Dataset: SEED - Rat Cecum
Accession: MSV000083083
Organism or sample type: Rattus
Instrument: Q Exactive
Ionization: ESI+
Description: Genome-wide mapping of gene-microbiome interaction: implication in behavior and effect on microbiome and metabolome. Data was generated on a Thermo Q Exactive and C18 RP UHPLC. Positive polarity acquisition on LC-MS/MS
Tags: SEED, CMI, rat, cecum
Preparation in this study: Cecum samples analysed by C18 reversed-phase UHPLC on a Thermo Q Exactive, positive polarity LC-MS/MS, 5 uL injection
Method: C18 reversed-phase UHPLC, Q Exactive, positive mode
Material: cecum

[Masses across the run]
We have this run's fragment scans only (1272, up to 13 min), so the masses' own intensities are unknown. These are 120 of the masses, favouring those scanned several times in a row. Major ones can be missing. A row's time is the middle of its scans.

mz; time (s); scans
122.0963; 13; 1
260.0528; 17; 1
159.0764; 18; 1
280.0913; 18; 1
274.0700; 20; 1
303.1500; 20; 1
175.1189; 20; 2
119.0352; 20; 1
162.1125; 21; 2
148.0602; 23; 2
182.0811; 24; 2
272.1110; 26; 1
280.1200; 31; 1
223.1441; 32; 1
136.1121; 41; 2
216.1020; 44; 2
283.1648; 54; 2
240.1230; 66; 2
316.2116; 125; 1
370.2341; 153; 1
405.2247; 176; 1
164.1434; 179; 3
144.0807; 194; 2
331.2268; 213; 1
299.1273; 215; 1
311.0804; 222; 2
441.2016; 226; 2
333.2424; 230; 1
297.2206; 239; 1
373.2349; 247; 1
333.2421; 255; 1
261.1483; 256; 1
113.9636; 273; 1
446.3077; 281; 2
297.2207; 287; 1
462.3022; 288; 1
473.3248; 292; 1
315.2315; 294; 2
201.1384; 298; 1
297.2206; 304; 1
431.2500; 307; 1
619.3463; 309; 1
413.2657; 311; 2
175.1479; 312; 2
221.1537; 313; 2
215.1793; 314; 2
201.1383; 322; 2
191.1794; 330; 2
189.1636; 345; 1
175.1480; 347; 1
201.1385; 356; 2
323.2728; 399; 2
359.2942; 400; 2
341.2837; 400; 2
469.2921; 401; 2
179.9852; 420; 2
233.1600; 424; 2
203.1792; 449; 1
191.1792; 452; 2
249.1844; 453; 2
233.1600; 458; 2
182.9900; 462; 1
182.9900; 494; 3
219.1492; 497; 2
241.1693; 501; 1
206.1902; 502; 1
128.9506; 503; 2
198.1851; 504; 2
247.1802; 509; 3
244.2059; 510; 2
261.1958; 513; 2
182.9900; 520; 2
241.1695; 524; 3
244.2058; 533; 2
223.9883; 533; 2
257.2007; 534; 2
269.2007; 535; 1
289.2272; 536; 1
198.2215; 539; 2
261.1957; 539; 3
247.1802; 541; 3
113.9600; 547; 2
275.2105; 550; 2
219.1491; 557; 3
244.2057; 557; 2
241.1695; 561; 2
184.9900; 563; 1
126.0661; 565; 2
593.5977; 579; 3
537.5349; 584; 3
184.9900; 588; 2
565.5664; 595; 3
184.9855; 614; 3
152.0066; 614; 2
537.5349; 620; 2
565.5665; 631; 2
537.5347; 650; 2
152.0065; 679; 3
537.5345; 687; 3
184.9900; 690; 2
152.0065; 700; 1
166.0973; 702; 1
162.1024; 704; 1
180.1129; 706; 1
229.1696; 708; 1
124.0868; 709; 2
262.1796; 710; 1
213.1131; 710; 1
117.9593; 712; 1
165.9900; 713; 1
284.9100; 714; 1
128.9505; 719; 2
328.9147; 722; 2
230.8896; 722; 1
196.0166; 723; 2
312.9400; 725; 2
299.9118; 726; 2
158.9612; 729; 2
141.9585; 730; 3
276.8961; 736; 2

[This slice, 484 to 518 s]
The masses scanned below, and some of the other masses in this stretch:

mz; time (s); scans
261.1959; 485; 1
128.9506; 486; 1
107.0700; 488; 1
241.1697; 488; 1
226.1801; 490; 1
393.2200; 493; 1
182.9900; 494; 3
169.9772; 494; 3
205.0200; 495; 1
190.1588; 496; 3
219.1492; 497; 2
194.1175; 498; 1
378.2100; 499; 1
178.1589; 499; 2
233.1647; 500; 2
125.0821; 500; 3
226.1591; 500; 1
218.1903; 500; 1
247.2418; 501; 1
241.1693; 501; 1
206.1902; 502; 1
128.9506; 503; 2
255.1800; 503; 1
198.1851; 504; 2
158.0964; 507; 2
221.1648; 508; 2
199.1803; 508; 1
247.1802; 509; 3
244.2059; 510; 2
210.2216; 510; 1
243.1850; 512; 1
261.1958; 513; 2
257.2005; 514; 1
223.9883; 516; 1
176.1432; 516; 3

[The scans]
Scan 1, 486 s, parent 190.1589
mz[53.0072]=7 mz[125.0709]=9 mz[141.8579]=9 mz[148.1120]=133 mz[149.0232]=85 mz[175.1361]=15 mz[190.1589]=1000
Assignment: Ion formula C13H20N+; adduct and structure open.
Peaks: 190.1589 = precursor | 175.1361 = C12H17N+• | 148.1120 = C10H14N+
Ranked candidates for C13H19N [M+H]+: 3,3-dimethyl-6-propan-2-yl-1,2-dihydroindole, CC(C)c1ccc2c(c1)NCC2(C)C, p=0.04 | 2-methyl-8-propan-2-yl-1,2,3,4-tetrahydroquinoline, CC1CCc2cccc(C(C)C)c2N1, p=0.04 | 3,3-dimethyl-7-propan-2-yl-1,2-dihydroindole, CC(C)c1cccc2c1NCC2(C)C, p=0.04 | other, p=0.88

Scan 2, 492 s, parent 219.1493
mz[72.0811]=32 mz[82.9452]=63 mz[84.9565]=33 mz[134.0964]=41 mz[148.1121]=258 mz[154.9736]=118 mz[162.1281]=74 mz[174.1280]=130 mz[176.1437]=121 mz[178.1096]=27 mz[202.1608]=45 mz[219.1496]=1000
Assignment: Ion C13H19N2O+, likely [M+H]+ of C13H18N2O; structure open.
Peaks: 219.1496 = precursor | 178.1096 = C10H14N2O+• | 176.1437 = C12H18N+ | 174.1280 = C12H16N+ | 162.1281 = C11H16N+ | 148.1121 = C10H14N+ | 134.0964 = C9H12N+ | 72.0811 = C4H10N+

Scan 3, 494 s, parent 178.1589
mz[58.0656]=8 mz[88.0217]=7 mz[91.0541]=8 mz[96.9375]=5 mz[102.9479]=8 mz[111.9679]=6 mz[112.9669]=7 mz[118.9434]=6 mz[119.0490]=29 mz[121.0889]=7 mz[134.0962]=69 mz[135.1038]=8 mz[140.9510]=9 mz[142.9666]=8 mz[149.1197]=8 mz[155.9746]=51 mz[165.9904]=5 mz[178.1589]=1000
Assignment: Tentative composition C12H20N+.

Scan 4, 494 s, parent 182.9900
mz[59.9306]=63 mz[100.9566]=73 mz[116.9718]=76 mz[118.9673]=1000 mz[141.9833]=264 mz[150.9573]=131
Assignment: Reads as inorganic or metal-containing ion.

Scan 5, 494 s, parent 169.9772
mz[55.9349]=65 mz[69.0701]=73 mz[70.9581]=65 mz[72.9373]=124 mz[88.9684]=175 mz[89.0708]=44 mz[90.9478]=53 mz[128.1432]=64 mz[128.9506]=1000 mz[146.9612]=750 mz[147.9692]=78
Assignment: Reads as inorganic or metal-containing ion.

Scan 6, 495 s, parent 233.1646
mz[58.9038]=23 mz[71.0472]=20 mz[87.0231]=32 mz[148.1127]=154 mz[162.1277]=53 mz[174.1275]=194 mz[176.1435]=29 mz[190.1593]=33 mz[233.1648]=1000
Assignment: Ion C14H21N2O+, likely [M+H]+ of C14H20N2O; structure open.
Peaks: 233.1648 = precursor | 190.1593 = C13H20N+ | 176.1435 = C12H18N+ | 174.1275 = C12H16N+ | 162.1277 = C11H16N+ | 148.1127 = C10H14N+

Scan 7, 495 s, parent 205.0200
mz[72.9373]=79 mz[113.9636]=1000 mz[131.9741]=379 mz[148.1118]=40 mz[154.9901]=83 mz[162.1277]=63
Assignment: Reads as inorganic or metal-containing ion.

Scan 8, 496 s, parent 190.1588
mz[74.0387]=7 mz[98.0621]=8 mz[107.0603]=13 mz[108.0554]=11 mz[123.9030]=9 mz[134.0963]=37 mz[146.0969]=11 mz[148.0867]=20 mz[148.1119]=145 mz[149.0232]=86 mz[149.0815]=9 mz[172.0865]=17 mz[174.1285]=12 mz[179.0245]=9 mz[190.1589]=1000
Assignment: Ion formula C13H20N+; adduct and structure open.
Peaks: 190.1589 = precursor | 174.1285 = C12H16N+ | 148.1119 = C10H14N+ | 146.0969 = C10H12N+ | 134.0963 = C9H12N+

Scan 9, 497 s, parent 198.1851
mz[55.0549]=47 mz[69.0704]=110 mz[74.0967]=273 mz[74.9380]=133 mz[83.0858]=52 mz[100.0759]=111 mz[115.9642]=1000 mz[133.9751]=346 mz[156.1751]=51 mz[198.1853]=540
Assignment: Ion C12H24NO+, likely [M+H]+ of C12H23NO; structure open.

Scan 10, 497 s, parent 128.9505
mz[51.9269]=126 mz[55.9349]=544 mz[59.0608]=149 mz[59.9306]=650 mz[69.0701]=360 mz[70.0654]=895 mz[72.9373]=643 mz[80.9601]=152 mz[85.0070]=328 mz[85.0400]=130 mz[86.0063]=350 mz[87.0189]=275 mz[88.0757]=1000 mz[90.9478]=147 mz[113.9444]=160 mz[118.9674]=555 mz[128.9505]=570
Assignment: Reads as inorganic or metal-containing ion. A better scan would help confirm this.

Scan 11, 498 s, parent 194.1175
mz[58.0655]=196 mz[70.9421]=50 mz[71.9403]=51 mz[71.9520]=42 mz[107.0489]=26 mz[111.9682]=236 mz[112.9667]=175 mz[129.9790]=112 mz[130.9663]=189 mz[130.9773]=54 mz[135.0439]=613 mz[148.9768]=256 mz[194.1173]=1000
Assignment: Ion C11H16NO2+, likely [M]+ of C11H16NO2; structure open.

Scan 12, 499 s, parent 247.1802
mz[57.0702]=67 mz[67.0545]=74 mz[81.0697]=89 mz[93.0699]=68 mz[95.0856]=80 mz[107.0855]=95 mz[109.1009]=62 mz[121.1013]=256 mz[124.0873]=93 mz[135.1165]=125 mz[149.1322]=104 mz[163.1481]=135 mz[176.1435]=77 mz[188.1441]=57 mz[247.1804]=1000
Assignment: Tentative composition C15H23N2O+.
Peaks: 247.1804 = precursor | 188.1441 = C13H18N+ | 176.1435 = C12H18N+ | 163.1481 = C12H19+ | 149.1322 = C11H17+ | 135.1165 = C10H15+ | 121.1013 = C9H13+ | 109.1009 = C8H13+ | 107.0855 = C8H11+ | 95.0856 = C7H11+ | 93.0699 = C7H9+ | 81.0697 = C6H9+ | 67.0545 = C5H7+ | 57.0702 = C4H9+

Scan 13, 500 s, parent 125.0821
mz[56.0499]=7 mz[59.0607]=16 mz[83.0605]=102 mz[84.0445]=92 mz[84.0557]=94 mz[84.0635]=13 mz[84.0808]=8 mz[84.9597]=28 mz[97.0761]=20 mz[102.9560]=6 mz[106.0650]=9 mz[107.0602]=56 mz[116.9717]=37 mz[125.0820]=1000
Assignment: Tentative composition C5H9N4+.

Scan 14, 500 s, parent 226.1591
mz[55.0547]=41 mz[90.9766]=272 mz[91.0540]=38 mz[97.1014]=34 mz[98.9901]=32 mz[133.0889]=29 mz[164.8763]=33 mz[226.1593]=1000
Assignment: Small ions: 91.0540 C7H7+, 55.0547 C4H7+.

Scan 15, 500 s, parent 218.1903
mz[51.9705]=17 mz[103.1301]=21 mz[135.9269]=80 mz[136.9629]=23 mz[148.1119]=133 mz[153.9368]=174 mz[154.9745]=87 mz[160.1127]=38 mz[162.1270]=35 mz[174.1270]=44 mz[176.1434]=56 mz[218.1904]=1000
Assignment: Tentative composition C15H24N+.

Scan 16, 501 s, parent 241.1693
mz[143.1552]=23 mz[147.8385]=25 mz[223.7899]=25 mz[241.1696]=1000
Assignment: Tentative composition C16H21N2+. A better scan would help confirm this.

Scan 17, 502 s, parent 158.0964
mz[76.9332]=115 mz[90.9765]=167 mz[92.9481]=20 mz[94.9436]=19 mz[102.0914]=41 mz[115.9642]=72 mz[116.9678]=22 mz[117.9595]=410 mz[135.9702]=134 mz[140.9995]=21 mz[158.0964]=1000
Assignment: Reads as inorganic or metal-containing ion.

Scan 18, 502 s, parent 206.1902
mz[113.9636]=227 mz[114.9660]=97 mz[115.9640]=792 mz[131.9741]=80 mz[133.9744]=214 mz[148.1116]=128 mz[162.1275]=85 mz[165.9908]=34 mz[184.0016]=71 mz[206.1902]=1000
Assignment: Small ions: 162.1275 C11H16N+, 148.1116 C10H14N+.

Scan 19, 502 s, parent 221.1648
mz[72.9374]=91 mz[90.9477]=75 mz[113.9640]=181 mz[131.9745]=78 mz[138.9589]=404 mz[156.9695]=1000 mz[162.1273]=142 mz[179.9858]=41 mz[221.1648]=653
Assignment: Reads as inorganic or metal-containing ion.

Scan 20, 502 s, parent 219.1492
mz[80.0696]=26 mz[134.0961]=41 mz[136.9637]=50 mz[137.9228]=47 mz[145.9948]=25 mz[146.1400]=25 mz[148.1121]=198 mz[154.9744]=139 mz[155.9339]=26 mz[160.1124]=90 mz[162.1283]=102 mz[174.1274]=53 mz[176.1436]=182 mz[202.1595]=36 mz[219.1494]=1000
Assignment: Ion C13H19N2O+, likely [M+H]+ of C13H18N2O; structure open.
Peaks: 219.1494 = precursor | 176.1436 = C12H18N+ | 174.1274 = C12H16N+ | 162.1283 = C11H16N+ | 160.1124 = C11H14N+ | 148.1121 = C10H14N+ | 134.0961 = C9H12N+

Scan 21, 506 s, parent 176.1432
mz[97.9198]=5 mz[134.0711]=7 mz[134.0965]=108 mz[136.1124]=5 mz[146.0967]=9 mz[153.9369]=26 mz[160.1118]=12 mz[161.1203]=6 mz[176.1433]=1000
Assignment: Ion formula C12H18N+; adduct and structure open.
Peaks: 176.1433 = precursor | 160.1118 = C11H14N+ | 146.0967 = C10H12N+ | 136.1124 = C9H14N+ | 134.0965 = C9H12N+

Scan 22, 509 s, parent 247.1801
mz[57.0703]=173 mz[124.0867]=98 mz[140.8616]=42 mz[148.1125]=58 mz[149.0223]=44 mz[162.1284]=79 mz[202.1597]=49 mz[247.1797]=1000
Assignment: Ion formula C15H23N2O+; adduct and structure open.
Peaks: 247.1797 = precursor | 202.1597 = C14H20N+ | 162.1284 = C11H16N+ | 148.1125 = C10H14N+ | 57.0703 = C4H9+
Ranked candidates for C15H22N2O [M+H]+: Sophocarpine, O=C1C=CCC2C3CCCN4CCCC(CN12)C34, p=0.10 | other, p=0.90

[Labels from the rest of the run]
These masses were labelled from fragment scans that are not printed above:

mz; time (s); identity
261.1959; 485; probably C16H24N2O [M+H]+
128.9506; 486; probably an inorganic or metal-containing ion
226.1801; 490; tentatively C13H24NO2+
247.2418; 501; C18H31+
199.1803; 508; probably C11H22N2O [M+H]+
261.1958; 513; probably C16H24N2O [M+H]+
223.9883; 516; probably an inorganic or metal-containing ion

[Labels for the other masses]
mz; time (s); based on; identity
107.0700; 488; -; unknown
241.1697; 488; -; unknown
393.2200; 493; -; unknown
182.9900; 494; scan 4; probably an inorganic or metal-containing ion
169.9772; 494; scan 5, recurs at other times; probably an inorganic or metal-containing ion (perhaps background, or a peak's tail)
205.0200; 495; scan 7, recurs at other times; probably an inorganic or metal-containing ion (perhaps background, or a peak's tail)
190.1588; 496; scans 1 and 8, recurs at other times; C13H20N+ (perhaps background, or a peak's tail)
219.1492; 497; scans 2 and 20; probably C13H18N2O [M+H]+
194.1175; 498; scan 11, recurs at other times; probably C11H16NO2 [M]+ (perhaps background, or a peak's tail)
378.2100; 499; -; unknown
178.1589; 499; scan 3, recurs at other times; tentatively C12H20N+ (perhaps background, or a peak's tail)
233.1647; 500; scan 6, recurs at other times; probably C14H20N2O [M+H]+ (perhaps background, or a peak's tail)
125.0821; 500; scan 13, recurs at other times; tentatively C5H9N4+ (perhaps background, or a peak's tail)
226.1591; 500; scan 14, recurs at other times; unknown (perhaps background, or a peak's tail)
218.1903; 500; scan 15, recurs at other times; tentatively C15H24N+ (perhaps background, or a peak's tail)
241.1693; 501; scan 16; tentatively C16H21N2+
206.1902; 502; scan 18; unknown
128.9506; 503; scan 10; probably an inorganic or metal-containing ion
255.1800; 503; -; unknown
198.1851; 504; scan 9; probably C12H23NO [M+H]+
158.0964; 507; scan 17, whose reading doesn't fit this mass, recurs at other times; unknown (perhaps background, or a peak's tail)
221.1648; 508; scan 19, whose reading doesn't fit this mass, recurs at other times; unknown (perhaps background, or a peak's tail)
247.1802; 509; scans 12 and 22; tentatively C15H23N2O+
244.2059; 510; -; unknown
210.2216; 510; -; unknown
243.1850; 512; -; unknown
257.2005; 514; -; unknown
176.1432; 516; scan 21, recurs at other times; C12H18N+ (perhaps background, or a peak's tail)